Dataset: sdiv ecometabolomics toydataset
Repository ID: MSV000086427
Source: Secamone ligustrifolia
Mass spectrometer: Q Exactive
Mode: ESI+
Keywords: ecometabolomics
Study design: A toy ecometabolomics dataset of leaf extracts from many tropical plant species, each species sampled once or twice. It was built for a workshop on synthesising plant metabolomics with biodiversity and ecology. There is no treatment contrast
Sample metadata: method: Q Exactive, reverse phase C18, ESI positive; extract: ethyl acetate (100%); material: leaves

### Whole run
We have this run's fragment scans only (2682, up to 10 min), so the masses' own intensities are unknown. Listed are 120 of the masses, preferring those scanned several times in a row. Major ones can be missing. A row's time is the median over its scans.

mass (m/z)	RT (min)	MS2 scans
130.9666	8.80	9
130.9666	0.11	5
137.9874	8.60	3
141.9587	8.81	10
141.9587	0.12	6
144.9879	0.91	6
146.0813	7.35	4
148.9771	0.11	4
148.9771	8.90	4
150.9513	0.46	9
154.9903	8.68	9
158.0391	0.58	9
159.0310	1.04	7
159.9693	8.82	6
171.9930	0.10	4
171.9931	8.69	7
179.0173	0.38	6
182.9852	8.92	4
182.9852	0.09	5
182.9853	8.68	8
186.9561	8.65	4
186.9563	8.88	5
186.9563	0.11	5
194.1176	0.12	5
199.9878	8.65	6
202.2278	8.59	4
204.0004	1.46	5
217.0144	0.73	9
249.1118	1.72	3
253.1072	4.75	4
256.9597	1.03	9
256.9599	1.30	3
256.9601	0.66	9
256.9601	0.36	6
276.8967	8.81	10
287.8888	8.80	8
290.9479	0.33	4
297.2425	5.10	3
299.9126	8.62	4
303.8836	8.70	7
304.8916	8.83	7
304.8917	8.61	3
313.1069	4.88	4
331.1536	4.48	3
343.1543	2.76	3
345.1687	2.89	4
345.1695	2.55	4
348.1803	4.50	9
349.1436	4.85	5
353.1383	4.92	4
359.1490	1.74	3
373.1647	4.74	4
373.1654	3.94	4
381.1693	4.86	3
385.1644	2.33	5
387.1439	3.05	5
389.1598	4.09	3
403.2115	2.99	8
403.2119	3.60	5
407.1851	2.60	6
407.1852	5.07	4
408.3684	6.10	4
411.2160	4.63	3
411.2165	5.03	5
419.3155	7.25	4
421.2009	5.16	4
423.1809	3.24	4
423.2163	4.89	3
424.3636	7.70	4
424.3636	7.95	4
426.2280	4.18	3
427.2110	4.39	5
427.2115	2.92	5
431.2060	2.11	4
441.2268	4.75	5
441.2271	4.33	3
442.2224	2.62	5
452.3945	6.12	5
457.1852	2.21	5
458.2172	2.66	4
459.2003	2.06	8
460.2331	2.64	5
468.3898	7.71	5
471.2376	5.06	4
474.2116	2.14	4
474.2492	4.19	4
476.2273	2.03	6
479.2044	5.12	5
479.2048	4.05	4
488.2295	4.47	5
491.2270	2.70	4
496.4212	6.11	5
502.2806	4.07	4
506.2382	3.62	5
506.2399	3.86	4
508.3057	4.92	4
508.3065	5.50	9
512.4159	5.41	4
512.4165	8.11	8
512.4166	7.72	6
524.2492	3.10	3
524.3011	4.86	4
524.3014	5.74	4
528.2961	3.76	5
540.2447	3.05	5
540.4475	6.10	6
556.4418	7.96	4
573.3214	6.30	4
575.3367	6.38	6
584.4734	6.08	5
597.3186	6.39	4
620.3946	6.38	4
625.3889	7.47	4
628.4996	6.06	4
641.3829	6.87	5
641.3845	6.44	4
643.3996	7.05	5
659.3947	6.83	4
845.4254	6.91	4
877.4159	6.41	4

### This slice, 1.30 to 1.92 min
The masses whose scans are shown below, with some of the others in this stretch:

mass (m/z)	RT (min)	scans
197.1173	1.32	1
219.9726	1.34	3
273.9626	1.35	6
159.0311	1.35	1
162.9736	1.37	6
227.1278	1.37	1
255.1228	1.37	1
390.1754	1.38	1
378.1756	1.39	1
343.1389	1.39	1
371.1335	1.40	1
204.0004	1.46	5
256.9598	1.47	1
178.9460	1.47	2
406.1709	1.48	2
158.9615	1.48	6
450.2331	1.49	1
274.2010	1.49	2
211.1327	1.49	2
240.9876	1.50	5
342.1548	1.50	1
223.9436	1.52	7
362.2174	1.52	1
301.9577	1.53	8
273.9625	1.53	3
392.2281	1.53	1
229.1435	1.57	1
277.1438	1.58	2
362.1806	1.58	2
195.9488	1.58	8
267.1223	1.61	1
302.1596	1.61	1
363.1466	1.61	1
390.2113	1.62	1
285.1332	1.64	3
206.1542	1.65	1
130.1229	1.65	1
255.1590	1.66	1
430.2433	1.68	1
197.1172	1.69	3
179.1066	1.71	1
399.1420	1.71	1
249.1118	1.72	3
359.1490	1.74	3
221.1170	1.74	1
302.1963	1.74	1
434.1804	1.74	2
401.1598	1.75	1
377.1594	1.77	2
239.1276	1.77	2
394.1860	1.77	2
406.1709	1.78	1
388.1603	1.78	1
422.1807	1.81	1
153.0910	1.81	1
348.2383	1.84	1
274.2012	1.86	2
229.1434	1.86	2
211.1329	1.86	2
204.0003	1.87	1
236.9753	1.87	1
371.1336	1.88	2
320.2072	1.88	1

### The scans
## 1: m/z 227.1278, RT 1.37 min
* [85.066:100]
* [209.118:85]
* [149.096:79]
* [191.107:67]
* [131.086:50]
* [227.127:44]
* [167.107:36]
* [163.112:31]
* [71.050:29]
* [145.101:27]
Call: C12H18O4, [M+H]+: 12-hydroxyjasmonic acid or an isomer (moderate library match). O=C(O)CC1CCC(=O)C1CC=CCCO. Belongs to Lipids and lipid-like molecules / Fatty Acyls.
Peaks: 71.050 = C4H7O+; 85.066 = C5H9O+; 131.086 = C10H11+; 145.101 = C11H13+; 149.096 = C10H13O+ loss of C2H6O3; 163.112 = C11H15O+ loss of CH2O2 + H2O; 167.107 = C10H15O2+ loss of C2H4O2; 191.107 = C12H15O2+ loss of 2 H2O; 209.118 = C12H17O3+ loss of H2O; 227.127 = C12H19O4+ precursor

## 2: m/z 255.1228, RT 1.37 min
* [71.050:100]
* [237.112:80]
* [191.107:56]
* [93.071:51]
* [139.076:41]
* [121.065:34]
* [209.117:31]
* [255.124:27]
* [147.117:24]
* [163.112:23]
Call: Composition C13H19O5+; not identified further.
Peaks: 71.050 = C4H7O+; 93.071 = C7H9+; 121.065 = C8H9O+; 139.076 = C8H11O2+; 147.117 = C11H15+; 163.112 = C11H15O+ loss of C2H4O4; 191.107 = C12H15O2+ loss of CH2O2 + H2O; 209.117 = C12H17O3+ loss of CH2O2; 237.112 = C13H17O4+ loss of H2O; 255.124 = C13H19O5+ precursor

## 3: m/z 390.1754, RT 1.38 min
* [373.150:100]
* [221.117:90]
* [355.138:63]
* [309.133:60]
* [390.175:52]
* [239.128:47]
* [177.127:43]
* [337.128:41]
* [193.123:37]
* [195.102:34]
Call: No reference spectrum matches. Formula: undetermined. Precursor loses NH3 to 373.150.

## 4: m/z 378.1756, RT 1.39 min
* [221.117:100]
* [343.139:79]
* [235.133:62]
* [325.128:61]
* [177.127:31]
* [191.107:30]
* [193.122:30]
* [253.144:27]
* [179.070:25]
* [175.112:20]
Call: Tentative composition C16H28NO9+.

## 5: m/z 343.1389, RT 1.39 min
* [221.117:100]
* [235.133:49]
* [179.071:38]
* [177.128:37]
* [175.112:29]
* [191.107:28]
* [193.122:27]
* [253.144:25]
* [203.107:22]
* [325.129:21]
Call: Composition C16H23O8+; not identified further.
Peaks: 175.112 = C12H15O+; 177.128 = C12H17O+; 179.071 = C10H11O3+; 191.107 = C12H15O2+; 203.107 = C13H15O2+; 221.117 = C13H17O3+; 235.133 = C14H19O3+; 253.144 = C14H21O4+ loss of C2H2O4; 325.129 = C16H21O7+ loss of H2O

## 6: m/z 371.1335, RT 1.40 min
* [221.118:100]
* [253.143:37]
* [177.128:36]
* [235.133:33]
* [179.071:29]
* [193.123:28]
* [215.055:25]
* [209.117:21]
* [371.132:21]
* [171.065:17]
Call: Composition C17H23O9+; not identified further.
Peaks: 171.065 = C8H11O4+; 177.128 = C12H17O+; 179.071 = C10H11O3+; 193.123 = C12H17O2+; 215.055 = C9H11O6+; 221.118 = C13H17O3+; 235.133 = C14H19O3+; 371.132 = C17H23O9+ precursor

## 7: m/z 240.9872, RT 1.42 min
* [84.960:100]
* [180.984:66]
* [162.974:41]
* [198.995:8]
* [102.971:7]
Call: Likely inorganic or metal-containing ion.

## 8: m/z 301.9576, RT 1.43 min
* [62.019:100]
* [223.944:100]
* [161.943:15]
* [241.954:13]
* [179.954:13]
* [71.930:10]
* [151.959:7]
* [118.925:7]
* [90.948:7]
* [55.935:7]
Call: Likely inorganic or metal-containing ion.

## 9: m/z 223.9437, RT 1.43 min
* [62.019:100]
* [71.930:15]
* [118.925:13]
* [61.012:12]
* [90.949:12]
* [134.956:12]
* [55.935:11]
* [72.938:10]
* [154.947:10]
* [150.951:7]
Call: Likely inorganic or metal-containing ion.

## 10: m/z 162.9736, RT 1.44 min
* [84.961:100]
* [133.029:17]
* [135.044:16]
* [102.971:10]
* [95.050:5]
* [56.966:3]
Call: Likely calcium adduct ion: CaC3H7O3S+.

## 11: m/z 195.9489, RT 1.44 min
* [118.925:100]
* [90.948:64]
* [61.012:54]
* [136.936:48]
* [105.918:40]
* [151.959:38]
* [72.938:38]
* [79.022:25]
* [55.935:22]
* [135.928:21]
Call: Likely inorganic or metal-containing ion.

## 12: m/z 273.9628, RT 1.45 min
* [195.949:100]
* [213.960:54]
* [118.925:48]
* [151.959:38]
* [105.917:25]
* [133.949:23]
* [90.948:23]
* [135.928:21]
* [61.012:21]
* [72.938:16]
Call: Likely inorganic or metal-containing ion.

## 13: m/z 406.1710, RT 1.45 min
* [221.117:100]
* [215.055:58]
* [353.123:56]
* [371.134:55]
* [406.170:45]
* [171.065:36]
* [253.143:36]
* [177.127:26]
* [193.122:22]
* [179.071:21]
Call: Tentative composition C17H28NO10+. This scan alone may not settle the call.
Peaks: 171.065 = C8H11O4+; 177.127 = C12H17O+; 179.071 = C10H11O3+; 193.122 = C12H17O2+; 221.117 = C13H17O3+; 371.134 = C17H23O9+ loss of H2O + NH3; 406.170 = C17H28NO10+ precursor

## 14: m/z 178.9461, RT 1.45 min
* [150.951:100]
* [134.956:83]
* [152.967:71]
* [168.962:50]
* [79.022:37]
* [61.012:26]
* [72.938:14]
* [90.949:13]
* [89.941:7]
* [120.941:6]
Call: Likely inorganic or metal-containing ion.

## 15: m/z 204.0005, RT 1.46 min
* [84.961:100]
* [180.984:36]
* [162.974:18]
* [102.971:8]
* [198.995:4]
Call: Likely inorganic or metal-containing ion.

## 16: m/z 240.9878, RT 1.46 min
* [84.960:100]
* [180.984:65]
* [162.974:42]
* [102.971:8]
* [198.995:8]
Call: Likely inorganic or metal-containing ion.

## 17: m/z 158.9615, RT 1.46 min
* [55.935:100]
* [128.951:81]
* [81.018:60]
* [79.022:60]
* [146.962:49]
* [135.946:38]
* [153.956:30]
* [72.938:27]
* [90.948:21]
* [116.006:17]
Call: Likely salt cluster ion.

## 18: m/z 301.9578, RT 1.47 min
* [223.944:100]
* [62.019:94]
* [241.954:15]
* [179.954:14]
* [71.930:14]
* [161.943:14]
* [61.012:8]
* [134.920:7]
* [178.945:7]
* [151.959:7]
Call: Likely inorganic or metal-containing ion.

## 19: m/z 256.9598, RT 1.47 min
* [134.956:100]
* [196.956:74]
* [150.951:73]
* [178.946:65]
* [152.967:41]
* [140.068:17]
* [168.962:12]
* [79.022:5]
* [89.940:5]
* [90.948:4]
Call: Likely inorganic or metal-containing ion.

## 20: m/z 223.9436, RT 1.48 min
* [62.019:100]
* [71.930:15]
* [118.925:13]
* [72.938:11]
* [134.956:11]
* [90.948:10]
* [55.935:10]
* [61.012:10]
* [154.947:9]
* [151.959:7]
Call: Likely inorganic or metal-containing ion.

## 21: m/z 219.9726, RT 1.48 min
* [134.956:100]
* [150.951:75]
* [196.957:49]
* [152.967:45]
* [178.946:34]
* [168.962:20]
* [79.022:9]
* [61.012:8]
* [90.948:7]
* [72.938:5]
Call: Likely inorganic or metal-containing ion.

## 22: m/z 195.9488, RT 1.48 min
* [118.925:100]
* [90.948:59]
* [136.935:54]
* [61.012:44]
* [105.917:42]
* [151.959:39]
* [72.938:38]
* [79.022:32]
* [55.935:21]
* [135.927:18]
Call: Likely inorganic or metal-containing ion.

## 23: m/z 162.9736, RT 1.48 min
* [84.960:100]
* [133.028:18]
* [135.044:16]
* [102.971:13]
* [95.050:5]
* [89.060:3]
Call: Likely calcium adduct ion: CaC3H7O3S+.

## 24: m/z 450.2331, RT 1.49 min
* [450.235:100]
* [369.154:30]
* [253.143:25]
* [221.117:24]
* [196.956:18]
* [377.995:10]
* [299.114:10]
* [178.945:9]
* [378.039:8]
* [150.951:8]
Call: Tentative composition C20H36NO10+. This ion alone may not settle the call.

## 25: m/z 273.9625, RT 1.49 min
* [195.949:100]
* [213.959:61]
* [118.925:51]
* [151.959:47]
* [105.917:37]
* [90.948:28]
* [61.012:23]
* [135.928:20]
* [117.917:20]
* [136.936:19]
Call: Likely inorganic or metal-containing ion.

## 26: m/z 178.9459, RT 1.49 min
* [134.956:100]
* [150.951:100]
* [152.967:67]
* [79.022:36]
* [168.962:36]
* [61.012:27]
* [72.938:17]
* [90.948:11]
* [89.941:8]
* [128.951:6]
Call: Likely inorganic or metal-containing ion.

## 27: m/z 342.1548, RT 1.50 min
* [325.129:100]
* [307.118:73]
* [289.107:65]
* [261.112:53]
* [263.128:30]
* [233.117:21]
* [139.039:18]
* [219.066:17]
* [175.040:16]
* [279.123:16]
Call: Likely formula C16H20O7 ([M+NH4]+, ion C16H24NO7+).
Peaks: 139.039 = C7H7O3+; 175.040 = C10H7O3+; 233.117 = C14H17O3+; 261.112 = C15H17O4+; 263.128 = C15H19O4+ loss of CH5NO3; 307.118 = C16H19O6+ loss of H2O + NH3; 325.129 = C16H21O7+ loss of NH3

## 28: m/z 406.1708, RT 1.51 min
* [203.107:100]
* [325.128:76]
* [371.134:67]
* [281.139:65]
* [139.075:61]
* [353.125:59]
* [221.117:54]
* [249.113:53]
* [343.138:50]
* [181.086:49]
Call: Tentative composition C17H28NO10+.
Peaks: 139.075 = C8H11O2+; 181.086 = C10H13O3+; 203.107 = C13H15O2+; 249.113 = C14H17O4+; 281.139 = C15H21O5+; 353.125 = C17H21O8+ loss of 2 H2O + NH3; 371.134 = C17H23O9+ loss of H2O + NH3
Chance of each structure for C17H24O10 [M+NH4]+: Verbenalin, COC(=O)C1=COC(OC2OC(CO)C(O)C(O)C2O)C2C(C)CC(=O)C12, p=6%; Geniposide, COC(=O)C1=COC(OC2OC(CO)C(O)C(O)C2O)C2C(CO)=CCC12, p=5%; not listed, p=89%

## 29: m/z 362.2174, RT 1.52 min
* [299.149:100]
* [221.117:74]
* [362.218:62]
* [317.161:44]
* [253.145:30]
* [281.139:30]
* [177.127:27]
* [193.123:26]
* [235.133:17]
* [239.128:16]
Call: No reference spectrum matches. Candidate ion formulas, none certain: C17H32NO7+, score 0.45. Precursor loses C2H7N to 317.161.

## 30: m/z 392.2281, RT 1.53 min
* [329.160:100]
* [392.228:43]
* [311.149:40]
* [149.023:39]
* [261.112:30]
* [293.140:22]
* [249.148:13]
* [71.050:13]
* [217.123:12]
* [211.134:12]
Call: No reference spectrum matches. Formula: undetermined. Fragments with one fitting formula: 71.050 C4H7O+.

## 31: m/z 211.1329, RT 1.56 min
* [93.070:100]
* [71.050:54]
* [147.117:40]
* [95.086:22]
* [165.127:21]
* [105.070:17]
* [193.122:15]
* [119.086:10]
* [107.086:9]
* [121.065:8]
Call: Composition C12H19O3+; not identified further.
Peaks: 71.050 = C4H7O+; 93.070 = C7H9+; 95.086 = C7H11+; 105.070 = C8H9+; 107.086 = C8H11+; 119.086 = C9H11+ loss of C3H8O3; 121.065 = C8H9O+ loss of C4H10O2; 147.117 = C11H15+ loss of CH2O2 + H2O; 165.127 = C11H17O+ loss of CH2O2; 193.122 = C12H17O2+ loss of H2O

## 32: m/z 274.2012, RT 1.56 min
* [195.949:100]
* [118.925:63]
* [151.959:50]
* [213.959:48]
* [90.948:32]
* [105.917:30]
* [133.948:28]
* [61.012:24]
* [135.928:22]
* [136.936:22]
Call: Likely inorganic or metal-containing ion.

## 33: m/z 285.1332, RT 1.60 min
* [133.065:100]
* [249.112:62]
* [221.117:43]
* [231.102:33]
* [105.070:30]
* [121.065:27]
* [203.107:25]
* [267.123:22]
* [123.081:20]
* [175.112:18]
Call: Composition C14H21O6+; not identified further.
Peaks: 105.070 = C8H9+; 121.065 = C8H9O+; 123.081 = C8H11O+; 133.065 = C9H9O+; 175.112 = C12H15O+; 203.107 = C13H15O2+; 221.117 = C13H17O3+ loss of CH2O2 + H2O; 231.102 = C14H15O3+ loss of 3 H2O

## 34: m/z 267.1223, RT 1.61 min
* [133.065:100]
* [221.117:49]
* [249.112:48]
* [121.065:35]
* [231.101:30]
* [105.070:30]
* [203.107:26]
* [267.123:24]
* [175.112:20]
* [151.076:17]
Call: Composition C14H19O5+; not identified further.
Peaks: 105.070 = C8H9+; 121.065 = C8H9O+; 133.065 = C9H9O+; 151.076 = C9H11O2+; 175.112 = C12H15O+ loss of C2H4O4; 203.107 = C13H15O2+ loss of CH2O2 + H2O; 221.117 = C13H17O3+ loss of CH2O2; 267.123 = C14H19O5+ precursor

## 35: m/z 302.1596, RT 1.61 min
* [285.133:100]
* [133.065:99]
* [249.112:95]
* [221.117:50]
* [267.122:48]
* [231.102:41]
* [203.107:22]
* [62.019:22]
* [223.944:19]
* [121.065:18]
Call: Likely formula C14H20O6 ([M+NH4]+, ion C14H24NO6+).
Peaks: 121.065 = C8H9O+; 133.065 = C9H9O+; 203.107 = C13H15O2+; 221.117 = C13H17O3+; 231.102 = C14H15O3+

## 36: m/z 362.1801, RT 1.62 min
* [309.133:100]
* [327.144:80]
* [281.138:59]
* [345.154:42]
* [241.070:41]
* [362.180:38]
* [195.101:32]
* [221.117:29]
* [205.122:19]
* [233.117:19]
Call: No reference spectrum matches. Formula: undetermined. Precursor loses NH3 to 345.154, H2O + NH3 to 327.144.

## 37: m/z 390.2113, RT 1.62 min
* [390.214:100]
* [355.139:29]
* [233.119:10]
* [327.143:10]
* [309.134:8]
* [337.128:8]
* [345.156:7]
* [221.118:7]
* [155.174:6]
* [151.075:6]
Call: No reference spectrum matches. Formula: undetermined. Precursor loses C2H7N to 345.156.

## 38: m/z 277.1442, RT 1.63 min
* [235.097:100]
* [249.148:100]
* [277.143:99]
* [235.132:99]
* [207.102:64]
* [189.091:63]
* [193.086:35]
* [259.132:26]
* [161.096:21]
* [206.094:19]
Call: Composition C16H21O4+; not identified further.
Peaks: 161.096 = C11H13O+; 189.091 = C12H13O2+ loss of C4H8O2; 193.086 = C11H13O3+ loss of C5H8O; 206.094 = C12H14O3+•; 207.102 = C12H15O3+ loss of C4H6O; 235.097 = C13H15O4+ loss of C3H6; 277.143 = C16H21O4+ precursor

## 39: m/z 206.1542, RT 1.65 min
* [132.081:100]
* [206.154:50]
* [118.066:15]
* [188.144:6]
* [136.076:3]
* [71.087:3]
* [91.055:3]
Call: Likely formula C13H19NO ([M+H]+, ion C13H20NO+). Likely class: Organooxygen compounds.
Peaks: 118.066 = C8H8N+ loss of C5H12O; 132.081 = C9H10N+ loss of C4H10O; 188.144 = C13H18N+ loss of H2O; 206.154 = C13H20NO+ precursor
Chance of each structure for C13H19NO [M+H]+: 2-(3-methylbutylamino)-1-phenylethanone, CC(C)CCNCC(=O)c1ccccc1, p=24%; not listed, p=76%

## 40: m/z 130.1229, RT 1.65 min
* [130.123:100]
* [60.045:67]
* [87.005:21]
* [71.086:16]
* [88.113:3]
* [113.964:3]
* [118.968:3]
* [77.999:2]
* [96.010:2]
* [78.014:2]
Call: Tentative composition C7H16NO+. This spectrum alone may not be enough to confirm it.
Peaks: 60.045 = C2H6NO+ loss of C5H10; 71.086 = C5H11+ loss of C2H5NO; 88.113 = C5H14N+ loss of C2H2O; 130.123 = C7H16NO+ precursor

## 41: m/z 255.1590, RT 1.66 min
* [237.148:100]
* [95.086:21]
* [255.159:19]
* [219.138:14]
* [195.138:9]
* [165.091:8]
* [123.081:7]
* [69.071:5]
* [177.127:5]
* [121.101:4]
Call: Likely formula C14H22O4 ([M+H]+, ion C14H23O4+).

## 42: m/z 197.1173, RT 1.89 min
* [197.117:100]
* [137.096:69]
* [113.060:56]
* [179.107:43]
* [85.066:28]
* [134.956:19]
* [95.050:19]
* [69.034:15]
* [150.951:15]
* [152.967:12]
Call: Composition C11H17O3+; not identified further.
Peaks: 69.034 = C4H5O+; 85.066 = C5H9O+; 95.050 = C6H7O+; 113.060 = C6H9O2+ loss of C5H8O; 137.096 = C9H13O+ loss of C2H4O2; 179.107 = C11H15O2+ loss of H2O; 197.117 = C11H17O3+ precursor

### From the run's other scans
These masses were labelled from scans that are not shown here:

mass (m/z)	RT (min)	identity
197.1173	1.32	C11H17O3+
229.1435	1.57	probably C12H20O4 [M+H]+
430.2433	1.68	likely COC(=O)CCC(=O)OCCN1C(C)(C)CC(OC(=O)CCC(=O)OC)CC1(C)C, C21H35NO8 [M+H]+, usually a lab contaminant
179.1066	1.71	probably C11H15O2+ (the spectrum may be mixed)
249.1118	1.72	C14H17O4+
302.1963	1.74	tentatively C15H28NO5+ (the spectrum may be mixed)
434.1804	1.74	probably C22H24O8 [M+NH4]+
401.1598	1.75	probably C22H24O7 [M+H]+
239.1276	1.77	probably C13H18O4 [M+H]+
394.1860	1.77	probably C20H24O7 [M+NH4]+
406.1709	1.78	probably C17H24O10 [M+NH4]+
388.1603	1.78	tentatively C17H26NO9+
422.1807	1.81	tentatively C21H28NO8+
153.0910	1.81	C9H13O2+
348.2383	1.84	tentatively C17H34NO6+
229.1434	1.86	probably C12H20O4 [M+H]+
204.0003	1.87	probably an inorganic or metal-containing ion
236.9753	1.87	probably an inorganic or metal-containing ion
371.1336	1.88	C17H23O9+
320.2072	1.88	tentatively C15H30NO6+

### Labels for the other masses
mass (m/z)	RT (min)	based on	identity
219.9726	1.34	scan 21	probably an inorganic or metal-containing ion
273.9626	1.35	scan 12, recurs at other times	probably an inorganic or metal-containing ion (perhaps background, or a peak's tail)
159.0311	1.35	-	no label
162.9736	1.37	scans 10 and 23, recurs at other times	probably a calcium adduct ion (perhaps background, or a peak's tail)
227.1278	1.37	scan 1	tentatively 12-hydroxyjasmonic acid or an isomer, C12H18O4 [M+H]+
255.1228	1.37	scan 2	C13H19O5+
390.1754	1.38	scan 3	no label
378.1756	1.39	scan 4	tentatively C16H28NO9+
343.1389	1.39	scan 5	C16H23O8+
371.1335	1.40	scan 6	C17H23O9+
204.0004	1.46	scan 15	probably an inorganic or metal-containing ion
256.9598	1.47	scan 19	probably an inorganic or metal-containing ion
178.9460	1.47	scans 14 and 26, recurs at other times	probably an inorganic or metal-containing ion (perhaps background, or a peak's tail)
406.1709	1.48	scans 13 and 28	tentatively C17H28NO10+
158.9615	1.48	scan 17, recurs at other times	probably a salt cluster ion (perhaps background, or a peak's tail)
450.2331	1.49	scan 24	tentatively C20H36NO10+
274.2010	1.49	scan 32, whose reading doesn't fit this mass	no label
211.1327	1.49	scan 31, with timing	probably [M+H-H2O]+ of the molecule that gives 229.1435 (C12H20O4)
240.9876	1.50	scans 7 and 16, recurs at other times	probably an inorganic or metal-containing ion (perhaps background, or a peak's tail)
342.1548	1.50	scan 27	probably C16H20O7 [M+NH4]+
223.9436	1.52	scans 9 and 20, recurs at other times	probably an inorganic or metal-containing ion (perhaps background, or a peak's tail)
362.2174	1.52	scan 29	no label
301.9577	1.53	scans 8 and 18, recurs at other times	probably an inorganic or metal-containing ion (perhaps background, or a peak's tail)
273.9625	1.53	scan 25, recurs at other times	probably an inorganic or metal-containing ion (perhaps background, or a peak's tail)
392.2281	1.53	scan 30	no label
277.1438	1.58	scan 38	C16H21O4+
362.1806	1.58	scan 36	no label
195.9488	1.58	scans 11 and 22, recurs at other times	probably an inorganic or metal-containing ion (perhaps background, or a peak's tail)
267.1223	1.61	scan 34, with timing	probably [M+H-H2O]+ of the molecule that gives 302.1596 (C14H20O6)
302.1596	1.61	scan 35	probably C14H20O6 [M+NH4]+
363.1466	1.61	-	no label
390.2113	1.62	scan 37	no label
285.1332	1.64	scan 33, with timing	probably [M+H]+ of the molecule that gives 302.1596 (C14H20O6)
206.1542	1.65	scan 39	probably C13H19NO [M+H]+
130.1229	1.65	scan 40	tentatively C7H16NO+
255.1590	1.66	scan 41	probably C14H22O4 [M+H]+
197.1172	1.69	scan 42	C11H17O3+
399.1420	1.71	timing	probably [M+Na]+ of the molecule that gives 394.1860 (C20H24O7)
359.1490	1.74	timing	probably [M+H-H2O]+ of the molecule that gives 394.1860 (C20H24O7)
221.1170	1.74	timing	probably [M+H-H2O]+ of the molecule that gives 239.1276 (C13H18O4)
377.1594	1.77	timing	probably [M+H]+ of the molecule that gives 394.1860 (C20H24O7)
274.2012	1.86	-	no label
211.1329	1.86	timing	probably [M+H-H2O]+ of the molecule that gives 229.1434 (C12H20O4)

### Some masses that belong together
- At 1.57 min, 2 masses probably come from one molecule, C12H20O4: 229.1435 [M+H]+ and 211.1327 [M+H-H2O]+.
- At 1.61 min, 3 masses probably come from one molecule, C14H20O6: 302.1596 [M+NH4]+, 285.1332 [M+H]+ and 267.1223 [M+H-H2O]+.
- At 1.77 min, 2 masses probably come from one molecule, C13H18O4: 239.1276 [M+H]+ and 221.1170 [M+H-H2O]+.
- At 1.77 min, 4 masses probably come from one molecule, C20H24O7: 394.1860 [M+NH4]+, 377.1594 [M+H]+, 399.1420 [M+Na]+ and 359.1490 [M+H-H2O]+.
- At 1.86 min, 2 masses probably come from one molecule, C12H20O4: 229.1434 [M+H]+ and 211.1329 [M+H-H2O]+.